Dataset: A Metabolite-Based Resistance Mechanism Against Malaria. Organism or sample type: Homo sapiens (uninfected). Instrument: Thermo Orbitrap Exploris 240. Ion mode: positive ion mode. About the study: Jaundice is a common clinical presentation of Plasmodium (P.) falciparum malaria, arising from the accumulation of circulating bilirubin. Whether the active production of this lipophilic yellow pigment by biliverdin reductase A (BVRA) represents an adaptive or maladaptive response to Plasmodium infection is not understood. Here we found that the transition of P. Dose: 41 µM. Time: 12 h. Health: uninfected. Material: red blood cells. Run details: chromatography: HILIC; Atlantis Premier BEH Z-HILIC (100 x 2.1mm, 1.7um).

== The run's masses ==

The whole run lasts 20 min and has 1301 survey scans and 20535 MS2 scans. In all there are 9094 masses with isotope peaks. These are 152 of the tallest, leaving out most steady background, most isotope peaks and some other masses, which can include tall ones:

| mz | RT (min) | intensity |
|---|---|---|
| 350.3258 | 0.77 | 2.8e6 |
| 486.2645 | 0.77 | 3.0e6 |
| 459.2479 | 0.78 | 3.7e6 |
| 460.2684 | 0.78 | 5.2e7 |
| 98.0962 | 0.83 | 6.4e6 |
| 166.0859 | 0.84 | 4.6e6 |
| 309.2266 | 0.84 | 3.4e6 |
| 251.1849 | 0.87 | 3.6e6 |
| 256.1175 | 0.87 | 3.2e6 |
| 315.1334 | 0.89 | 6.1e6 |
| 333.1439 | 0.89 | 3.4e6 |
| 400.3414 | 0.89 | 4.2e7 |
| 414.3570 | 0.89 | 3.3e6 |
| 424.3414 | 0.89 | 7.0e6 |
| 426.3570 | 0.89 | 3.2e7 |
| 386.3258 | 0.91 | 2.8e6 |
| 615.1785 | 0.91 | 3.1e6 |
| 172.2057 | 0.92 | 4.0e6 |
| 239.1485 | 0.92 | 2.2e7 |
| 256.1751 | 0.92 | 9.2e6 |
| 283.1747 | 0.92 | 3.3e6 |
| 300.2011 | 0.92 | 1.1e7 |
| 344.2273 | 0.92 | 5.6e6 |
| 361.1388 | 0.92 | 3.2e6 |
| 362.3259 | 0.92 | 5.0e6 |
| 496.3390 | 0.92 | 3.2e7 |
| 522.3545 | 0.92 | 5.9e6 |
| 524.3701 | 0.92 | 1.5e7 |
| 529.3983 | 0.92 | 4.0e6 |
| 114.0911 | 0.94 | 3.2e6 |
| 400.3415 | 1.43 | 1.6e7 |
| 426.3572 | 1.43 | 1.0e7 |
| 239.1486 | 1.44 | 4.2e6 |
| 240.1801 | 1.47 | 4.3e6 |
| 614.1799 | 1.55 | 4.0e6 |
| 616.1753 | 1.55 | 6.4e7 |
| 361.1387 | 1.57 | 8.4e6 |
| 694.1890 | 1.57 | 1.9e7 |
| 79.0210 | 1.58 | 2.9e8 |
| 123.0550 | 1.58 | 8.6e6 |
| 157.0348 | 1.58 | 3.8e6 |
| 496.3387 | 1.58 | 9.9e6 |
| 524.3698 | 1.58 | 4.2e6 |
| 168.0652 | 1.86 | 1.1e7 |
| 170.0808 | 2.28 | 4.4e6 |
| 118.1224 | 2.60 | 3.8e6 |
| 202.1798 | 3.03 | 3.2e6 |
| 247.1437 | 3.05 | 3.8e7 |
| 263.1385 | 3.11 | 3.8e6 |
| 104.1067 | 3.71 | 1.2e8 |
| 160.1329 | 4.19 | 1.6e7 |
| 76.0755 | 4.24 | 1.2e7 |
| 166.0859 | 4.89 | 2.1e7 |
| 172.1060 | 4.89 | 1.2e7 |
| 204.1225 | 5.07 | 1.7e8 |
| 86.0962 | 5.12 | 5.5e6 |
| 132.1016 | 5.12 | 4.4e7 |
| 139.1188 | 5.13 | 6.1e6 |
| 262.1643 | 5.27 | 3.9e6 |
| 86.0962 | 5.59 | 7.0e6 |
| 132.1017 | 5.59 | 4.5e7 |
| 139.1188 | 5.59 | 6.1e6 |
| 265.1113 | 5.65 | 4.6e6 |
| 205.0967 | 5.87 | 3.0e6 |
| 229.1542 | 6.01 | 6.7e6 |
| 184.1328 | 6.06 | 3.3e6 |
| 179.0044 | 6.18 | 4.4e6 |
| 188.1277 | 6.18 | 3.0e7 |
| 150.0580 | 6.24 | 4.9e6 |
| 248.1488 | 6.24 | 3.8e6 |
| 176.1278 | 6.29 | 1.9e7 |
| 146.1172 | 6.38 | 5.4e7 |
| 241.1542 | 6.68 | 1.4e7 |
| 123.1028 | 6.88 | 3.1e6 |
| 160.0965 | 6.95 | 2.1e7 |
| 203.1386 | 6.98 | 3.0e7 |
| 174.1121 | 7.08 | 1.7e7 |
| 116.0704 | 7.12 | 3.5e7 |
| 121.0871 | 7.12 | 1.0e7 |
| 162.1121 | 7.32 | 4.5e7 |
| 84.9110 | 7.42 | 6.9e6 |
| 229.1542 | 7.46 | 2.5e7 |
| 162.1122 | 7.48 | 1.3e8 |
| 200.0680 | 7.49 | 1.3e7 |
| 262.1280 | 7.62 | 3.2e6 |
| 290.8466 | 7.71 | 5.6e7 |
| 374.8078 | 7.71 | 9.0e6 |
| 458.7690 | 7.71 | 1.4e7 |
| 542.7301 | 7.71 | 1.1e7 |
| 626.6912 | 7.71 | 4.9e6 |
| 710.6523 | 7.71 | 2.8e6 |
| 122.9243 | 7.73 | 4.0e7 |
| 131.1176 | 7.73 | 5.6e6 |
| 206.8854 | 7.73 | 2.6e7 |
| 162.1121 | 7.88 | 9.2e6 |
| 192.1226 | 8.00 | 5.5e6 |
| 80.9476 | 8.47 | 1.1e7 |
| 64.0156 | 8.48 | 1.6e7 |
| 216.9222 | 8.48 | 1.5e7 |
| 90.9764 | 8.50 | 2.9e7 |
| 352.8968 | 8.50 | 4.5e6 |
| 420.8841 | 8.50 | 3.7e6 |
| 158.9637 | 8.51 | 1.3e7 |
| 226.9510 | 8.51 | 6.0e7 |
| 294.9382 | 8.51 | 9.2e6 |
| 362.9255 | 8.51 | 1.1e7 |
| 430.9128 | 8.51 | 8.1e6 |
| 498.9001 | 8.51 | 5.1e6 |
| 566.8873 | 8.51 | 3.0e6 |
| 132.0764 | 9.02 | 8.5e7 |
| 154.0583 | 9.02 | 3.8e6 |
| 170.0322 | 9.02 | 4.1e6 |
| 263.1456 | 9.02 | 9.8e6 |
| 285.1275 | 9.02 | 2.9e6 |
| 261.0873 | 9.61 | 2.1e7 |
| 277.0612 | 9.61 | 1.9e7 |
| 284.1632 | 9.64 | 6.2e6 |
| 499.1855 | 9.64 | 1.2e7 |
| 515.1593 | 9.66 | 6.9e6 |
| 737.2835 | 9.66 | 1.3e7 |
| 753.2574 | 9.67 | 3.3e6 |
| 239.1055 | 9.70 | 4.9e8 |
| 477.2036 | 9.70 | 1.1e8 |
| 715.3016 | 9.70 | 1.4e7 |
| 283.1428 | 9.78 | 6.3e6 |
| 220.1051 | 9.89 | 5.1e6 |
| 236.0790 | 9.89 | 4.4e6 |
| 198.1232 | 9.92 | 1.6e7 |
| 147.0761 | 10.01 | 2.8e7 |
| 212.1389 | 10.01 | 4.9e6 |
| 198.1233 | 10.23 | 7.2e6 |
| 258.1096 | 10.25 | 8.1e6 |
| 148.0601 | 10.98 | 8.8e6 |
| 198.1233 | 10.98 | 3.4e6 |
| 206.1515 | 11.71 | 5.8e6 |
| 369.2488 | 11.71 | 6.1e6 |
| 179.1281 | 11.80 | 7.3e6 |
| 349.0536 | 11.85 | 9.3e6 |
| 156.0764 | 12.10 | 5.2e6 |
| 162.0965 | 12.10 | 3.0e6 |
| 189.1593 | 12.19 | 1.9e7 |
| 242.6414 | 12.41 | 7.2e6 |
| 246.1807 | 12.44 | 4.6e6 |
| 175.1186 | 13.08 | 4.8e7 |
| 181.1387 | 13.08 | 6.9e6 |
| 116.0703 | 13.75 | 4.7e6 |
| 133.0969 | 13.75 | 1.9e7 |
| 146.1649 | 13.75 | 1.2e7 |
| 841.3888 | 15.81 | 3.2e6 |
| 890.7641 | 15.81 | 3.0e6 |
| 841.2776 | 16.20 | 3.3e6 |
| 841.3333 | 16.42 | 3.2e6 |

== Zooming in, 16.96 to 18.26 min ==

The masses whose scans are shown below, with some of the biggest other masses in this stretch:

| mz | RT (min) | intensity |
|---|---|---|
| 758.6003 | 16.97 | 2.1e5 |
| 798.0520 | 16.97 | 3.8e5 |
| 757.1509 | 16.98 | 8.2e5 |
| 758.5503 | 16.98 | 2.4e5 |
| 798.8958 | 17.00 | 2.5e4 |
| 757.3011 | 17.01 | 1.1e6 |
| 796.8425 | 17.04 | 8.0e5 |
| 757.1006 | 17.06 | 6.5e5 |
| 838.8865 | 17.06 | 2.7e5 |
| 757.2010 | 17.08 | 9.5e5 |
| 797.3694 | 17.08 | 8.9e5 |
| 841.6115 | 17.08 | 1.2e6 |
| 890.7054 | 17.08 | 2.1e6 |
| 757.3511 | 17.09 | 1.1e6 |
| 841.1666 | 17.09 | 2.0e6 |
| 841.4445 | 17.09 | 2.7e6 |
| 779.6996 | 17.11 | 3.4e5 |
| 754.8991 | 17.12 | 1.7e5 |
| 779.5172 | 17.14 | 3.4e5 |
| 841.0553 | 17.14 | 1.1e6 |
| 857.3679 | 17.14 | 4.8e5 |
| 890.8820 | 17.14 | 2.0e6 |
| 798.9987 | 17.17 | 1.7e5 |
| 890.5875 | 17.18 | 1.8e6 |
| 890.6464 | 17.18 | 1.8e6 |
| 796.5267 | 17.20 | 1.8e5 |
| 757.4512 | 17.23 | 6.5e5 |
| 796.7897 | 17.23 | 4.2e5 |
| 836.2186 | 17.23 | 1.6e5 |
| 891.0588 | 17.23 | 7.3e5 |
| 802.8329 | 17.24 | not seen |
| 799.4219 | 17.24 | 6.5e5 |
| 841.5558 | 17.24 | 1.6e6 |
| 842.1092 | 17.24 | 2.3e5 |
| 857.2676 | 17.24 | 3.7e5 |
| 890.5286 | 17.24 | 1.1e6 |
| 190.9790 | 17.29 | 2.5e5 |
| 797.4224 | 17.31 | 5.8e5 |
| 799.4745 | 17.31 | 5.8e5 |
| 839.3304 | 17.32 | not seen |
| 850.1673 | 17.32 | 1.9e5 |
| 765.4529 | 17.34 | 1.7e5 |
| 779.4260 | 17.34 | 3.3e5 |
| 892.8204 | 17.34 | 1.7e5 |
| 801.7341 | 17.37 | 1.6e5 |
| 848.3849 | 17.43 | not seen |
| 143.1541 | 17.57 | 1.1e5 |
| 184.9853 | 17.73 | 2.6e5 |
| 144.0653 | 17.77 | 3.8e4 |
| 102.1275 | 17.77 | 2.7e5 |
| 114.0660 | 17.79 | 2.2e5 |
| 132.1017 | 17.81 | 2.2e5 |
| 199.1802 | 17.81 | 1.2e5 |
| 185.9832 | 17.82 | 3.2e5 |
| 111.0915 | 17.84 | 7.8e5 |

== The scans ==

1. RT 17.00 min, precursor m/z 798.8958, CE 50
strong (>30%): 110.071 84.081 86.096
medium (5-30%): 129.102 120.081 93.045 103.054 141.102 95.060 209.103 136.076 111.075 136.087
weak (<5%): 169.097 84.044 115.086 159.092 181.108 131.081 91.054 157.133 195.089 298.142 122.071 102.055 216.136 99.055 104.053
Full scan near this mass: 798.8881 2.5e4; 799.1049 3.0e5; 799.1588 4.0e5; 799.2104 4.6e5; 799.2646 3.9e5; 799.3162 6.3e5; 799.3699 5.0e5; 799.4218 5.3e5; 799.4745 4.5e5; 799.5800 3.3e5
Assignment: Low-mass fragments fit 141.102 C7H13N2O+, 136.087 C7H10N3+, 136.076 C8H10NO+, 129.102 C6H13N2O+, 120.081 C8H10N+, 110.071 C5H8N3+, 103.054 C8H7+, 95.060 C5H7N2+, 93.045 C5H5N2+, 86.096 C5H12N+, 84.081 C5H10N+. The spectrum may be mixed.

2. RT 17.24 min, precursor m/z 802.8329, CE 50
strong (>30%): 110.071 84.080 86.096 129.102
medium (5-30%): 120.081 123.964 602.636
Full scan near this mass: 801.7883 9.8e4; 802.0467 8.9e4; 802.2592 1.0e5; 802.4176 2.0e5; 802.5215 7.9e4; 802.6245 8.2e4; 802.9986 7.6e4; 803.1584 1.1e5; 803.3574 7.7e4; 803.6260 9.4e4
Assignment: Low-mass fragments fit 129.102 C6H13N2O+, 120.081 C8H10N+, 110.071 C5H8N3+, 86.096 C5H12N+, 84.080 C5H10N+.

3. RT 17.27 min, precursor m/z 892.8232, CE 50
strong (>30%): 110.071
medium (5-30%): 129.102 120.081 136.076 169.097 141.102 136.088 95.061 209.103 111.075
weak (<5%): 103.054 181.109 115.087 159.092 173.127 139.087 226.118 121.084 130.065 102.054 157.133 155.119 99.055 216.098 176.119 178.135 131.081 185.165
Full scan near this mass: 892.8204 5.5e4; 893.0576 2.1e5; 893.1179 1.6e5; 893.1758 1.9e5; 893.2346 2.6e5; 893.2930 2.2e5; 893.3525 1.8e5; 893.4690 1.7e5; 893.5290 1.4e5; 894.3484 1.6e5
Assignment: Low-mass fragments fit 169.097 C8H13N2O2+, 141.102 C7H13N2O+, 136.076 C8H10NO+, 129.102 C6H13N2O+, 120.081 C8H10N+, 110.071 C5H8N3+, 95.061 C5H7N2+. The spectrum may be mixed.

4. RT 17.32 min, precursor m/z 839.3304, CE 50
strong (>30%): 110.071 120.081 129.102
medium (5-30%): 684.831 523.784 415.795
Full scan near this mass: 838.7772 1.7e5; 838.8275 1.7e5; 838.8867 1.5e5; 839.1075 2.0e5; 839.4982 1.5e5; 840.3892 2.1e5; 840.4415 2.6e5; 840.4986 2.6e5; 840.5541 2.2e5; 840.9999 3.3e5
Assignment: Low-mass fragments fit 129.102 C6H13N2O+, 120.081 C8H10N+, 110.071 C5H8N3+.

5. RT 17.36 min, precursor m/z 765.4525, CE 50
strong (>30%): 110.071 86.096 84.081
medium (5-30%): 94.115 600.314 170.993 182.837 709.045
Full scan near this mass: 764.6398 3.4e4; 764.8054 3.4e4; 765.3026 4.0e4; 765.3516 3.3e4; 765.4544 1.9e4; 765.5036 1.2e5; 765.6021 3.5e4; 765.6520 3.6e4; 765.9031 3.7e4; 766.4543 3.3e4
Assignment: Low-mass fragments fit 110.071 C5H8N3+, 86.096 C5H12N+, 84.081 C5H10N+. The spectrum may be mixed.

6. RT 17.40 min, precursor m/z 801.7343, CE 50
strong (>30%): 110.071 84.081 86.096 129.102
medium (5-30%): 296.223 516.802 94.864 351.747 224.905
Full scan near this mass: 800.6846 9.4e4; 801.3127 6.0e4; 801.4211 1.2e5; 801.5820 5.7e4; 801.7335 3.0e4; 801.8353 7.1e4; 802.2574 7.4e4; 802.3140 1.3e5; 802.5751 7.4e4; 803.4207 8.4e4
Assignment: Low-mass fragments fit 129.102 C6H13N2O+, 110.071 C5H8N3+, 86.096 C5H12N+, 84.081 C5H10N+. The spectrum may be mixed.

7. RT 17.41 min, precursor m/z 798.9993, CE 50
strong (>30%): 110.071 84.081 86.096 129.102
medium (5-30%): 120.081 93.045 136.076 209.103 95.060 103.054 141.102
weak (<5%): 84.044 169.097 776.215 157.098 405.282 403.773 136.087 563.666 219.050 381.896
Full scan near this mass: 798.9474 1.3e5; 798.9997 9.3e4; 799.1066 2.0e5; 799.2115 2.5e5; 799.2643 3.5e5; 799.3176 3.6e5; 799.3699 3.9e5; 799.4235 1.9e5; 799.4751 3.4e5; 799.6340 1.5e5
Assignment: Low-mass fragments fit 141.102 C7H13N2O+, 136.076 C8H10NO+, 129.102 C6H13N2O+, 120.081 C8H10N+, 110.071 C5H8N3+, 103.054 C8H7+, 95.060 C5H7N2+, 93.045 C5H5N2+, 86.096 C5H12N+, 84.081 C5H10N+. The spectrum may be mixed.

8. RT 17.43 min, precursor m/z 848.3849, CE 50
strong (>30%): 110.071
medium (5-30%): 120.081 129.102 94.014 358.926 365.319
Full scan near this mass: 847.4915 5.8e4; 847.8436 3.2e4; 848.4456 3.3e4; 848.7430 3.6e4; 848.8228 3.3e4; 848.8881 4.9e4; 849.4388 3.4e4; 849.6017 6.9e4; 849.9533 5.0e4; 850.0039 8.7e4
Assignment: Low-mass fragments fit 129.102 C6H13N2O+, 120.081 C8H10N+, 110.071 C5H8N3+.

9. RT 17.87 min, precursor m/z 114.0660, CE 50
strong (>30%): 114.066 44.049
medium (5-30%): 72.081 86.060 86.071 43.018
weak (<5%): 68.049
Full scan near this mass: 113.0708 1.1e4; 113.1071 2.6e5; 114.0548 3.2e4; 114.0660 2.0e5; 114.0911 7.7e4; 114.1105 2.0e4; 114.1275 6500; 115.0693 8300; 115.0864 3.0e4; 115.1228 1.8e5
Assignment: Likely Creatinine, CN1CC(=O)NC1=N (C4H7N3O, [M+H]+). Estimated probability 0.87. Likely class: Carboxylic acids and derivatives.
Structure candidates for C4H7N3O [M+H]+, most likely first:
- Creatinine, CN1CC(=O)NC1=N: 87%
- not listed: 13%
Assigned peaks:
- 43.018 C2H3O+ (loss of C2H5N3)
- 44.049 C2H6N+ (loss of C2H2N2O)
- 86.071 C3H8N3+ (loss of CO)
- 114.066 C4H8N3O+ precursor

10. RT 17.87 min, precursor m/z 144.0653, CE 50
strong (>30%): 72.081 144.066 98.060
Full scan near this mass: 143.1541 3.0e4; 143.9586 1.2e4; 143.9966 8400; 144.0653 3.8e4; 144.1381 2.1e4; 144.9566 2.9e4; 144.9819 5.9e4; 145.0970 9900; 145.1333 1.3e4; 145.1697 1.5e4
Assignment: Likely formula C6H9NO3 ([M+H]+, ion C6H10NO3+). A better scan would help confirm this. Estimated probability 0.80. The spectrum may be mixed.
Structure candidates for C6H9NO3 [M+H]+, most likely first:
- Trimethadione, CN1C(=O)OC(C)(C)C1=O: 35%
- not listed: 65%
Assigned peaks:
- 72.081 C4H10N+ (loss of C2O3)
- 98.060 C5H8NO+ (loss of CH2O2)
- 144.066 C6H10NO3+ precursor

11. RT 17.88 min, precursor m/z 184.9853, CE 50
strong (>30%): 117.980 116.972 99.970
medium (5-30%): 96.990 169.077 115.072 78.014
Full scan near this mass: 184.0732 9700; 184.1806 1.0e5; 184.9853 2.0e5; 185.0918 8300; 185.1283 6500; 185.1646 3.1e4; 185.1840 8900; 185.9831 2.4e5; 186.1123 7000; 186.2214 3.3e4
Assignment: Reads as inorganic or metal-containing ion. A better scan would help confirm this. Estimated probability 0.78.

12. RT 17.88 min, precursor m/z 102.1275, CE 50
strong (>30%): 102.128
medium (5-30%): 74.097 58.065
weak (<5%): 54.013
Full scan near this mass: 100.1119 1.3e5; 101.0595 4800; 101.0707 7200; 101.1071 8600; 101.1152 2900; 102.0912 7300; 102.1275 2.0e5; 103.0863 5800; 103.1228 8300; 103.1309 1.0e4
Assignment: Likely formula C6H15N ([M+H]+, ion C6H16N+). Estimated probability 0.84. Likely class: Organonitrogen compounds.
Structure candidates for C6H15N [M+H]+, most likely first:
- Triethylamine, CCN(CC)CC: 43%
- hexylamine, CCCCCCN: 14%
- methanidyl(pentan-2-yl)azanium, [CH2-][NH2+]C(C)CCC: 5%
- not listed: 38%
Assigned peaks:
- 58.065 C3H8N+ (loss of C3H8)
- 74.097 C4H12N+ (loss of C2H4)
- 102.128 C6H16N+ precursor

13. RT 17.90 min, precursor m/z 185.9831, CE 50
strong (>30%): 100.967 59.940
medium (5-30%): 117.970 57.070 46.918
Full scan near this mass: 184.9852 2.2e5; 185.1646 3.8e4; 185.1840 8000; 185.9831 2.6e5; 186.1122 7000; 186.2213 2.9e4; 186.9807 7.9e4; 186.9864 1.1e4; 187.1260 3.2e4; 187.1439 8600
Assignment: Reads as inorganic or metal-containing ion. Estimated probability 0.65.

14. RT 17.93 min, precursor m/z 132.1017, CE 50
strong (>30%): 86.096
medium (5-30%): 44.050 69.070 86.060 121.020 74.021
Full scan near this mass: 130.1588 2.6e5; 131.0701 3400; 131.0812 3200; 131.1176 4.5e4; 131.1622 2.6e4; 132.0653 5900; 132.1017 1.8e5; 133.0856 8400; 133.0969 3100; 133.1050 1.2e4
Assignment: Likely Leucine, CC(C)CC(N)C(=O)O or a close isomer (C6H13NO2, [M+H]+). Estimated probability 0.82. Likely class: Carboxylic acids and derivatives.
Assigned peaks:
- 44.050 C2H6N+ (loss of C4H8O2)
- 69.070 C5H9+ (loss of CH5NO2)
- 86.060 C4H8NO+ (loss of C2H6O)
- 86.096 C5H12N+ (loss of CH2O2)

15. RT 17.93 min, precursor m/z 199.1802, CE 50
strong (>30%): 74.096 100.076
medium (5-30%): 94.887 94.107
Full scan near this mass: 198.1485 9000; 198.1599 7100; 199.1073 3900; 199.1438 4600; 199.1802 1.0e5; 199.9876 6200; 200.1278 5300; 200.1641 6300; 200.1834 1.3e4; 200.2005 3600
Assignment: Likely formula C11H22N2O ([M+H]+, ion C11H23N2O+). Estimated probability 0.78. Likely class: Organic carbonic acids and derivatives.
Structure candidates for C11H22N2O [M+H]+, most likely first:
- 3-cyclohexyl-1,1-diethylurea, CCN(CC)C(=O)NC1CCCCC1: 37%
- not listed: 63%
Assigned peaks:
- 74.096 C4H12N+ (loss of C7H11NO)
- 100.076 C5H10NO+ (loss of C6H13N)

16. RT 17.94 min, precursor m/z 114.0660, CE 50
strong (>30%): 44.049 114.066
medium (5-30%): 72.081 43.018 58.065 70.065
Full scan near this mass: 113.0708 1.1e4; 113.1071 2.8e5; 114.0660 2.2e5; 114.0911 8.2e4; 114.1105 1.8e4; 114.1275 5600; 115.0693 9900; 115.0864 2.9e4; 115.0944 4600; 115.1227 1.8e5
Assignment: Likely Creatinine, CN1CC(=O)NC1=N (C4H7N3O, [M+H]+). Estimated probability 0.87. Likely class: Carboxylic acids and derivatives.
Structure candidates for C4H7N3O [M+H]+, most likely first:
- Creatinine, CN1CC(=O)NC1=N: 87%
- not listed: 13%
Assigned peaks:
- 43.018 C2H3O+ (loss of C2H5N3)
- 44.049 C2H6N+ (loss of C2H2N2O)
- 58.065 C3H8N+ (loss of CN2O)
- 114.066 C4H8N3O+ precursor

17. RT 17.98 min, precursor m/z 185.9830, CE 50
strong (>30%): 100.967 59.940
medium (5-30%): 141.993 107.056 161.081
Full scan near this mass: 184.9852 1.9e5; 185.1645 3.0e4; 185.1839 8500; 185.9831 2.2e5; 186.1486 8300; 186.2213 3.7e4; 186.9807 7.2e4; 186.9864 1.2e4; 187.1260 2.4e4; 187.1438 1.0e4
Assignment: Reads as inorganic or metal-containing ion. A better scan would help confirm this. Estimated probability 0.78.

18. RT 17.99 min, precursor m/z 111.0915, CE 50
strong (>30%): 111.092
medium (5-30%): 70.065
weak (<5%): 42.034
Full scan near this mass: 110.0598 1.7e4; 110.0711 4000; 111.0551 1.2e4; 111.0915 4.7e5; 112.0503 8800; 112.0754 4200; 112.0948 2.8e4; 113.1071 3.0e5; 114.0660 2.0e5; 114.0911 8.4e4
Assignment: The ion is C6H11N2+. A better scan would help confirm this. Estimated probability 0.97.
Assigned peaks:
- 42.034 C2H4N+ (loss of C4H7N)
- 70.065 C4H8N+ (loss of C2H3N)
- 111.092 C6H11N2+ precursor

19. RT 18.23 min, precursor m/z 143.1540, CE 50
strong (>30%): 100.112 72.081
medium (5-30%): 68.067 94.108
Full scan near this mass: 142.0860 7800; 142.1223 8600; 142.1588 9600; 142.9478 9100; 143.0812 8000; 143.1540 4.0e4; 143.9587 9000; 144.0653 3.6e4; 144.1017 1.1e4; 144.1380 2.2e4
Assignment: The ion is C8H19N2+. Estimated probability 1.00.
Assigned peaks:
- 72.081 C4H10N+ (loss of C4H9N)
- 100.112 C6H14N+ (loss of C2H5N)

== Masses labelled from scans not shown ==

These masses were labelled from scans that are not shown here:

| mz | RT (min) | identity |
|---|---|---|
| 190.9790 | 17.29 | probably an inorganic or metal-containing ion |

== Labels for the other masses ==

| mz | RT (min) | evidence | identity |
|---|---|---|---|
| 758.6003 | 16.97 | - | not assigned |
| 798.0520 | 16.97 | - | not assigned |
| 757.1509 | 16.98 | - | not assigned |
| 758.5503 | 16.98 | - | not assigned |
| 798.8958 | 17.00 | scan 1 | not assigned |
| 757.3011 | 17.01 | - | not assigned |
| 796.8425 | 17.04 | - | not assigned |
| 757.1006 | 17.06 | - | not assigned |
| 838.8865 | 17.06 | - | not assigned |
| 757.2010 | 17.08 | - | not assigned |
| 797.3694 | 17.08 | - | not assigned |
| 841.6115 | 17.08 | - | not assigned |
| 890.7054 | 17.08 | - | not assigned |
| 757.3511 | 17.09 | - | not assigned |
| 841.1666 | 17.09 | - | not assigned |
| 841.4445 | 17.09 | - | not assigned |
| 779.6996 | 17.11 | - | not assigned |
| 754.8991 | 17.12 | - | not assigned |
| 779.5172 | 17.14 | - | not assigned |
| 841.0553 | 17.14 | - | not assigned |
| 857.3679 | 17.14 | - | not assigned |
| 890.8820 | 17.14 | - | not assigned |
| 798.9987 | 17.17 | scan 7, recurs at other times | not assigned (perhaps background, or a peak's tail) |
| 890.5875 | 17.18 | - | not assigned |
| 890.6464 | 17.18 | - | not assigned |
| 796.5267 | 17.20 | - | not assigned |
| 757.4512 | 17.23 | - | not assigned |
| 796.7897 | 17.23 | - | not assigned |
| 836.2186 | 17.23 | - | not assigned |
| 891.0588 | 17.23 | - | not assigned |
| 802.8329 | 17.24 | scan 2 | not assigned |
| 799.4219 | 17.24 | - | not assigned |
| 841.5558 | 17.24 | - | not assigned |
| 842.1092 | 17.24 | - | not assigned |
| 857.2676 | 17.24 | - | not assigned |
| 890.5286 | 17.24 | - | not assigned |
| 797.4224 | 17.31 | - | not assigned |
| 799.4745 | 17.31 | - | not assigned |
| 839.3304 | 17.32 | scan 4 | not assigned |
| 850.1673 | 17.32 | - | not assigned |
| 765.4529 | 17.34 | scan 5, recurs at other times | not assigned (perhaps background, or a peak's tail) |
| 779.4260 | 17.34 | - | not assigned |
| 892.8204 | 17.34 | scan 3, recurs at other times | not assigned (perhaps background, or a peak's tail) |
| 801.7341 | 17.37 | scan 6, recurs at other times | not assigned (perhaps background, or a peak's tail) |
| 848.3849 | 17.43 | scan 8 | not assigned |
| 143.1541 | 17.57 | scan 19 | C8H19N2+ |
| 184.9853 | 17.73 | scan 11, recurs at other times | probably an inorganic or metal-containing ion (perhaps background, or a peak's tail) |
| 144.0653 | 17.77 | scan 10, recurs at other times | probably C6H9NO3 [M+H]+ (the spectrum may be mixed) (perhaps background, or a peak's tail) |
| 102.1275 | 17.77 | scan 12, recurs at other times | probably C6H15N [M+H]+ (perhaps background, or a peak's tail) |
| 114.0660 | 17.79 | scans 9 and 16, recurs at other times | likely Creatinine, C4H7N3O [M+H]+ (perhaps background, or a peak's tail) |
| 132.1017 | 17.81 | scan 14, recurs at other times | likely Leucine or an isomer, C6H13NO2 [M+H]+ (perhaps background, or a peak's tail) |
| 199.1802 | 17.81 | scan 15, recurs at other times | probably C11H22N2O [M+H]+ (perhaps background, or a peak's tail) |
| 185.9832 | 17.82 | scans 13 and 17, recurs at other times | probably an inorganic or metal-containing ion (perhaps background, or a peak's tail) |
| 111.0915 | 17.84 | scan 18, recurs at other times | probably C6H11N2+ (perhaps background, or a peak's tail) |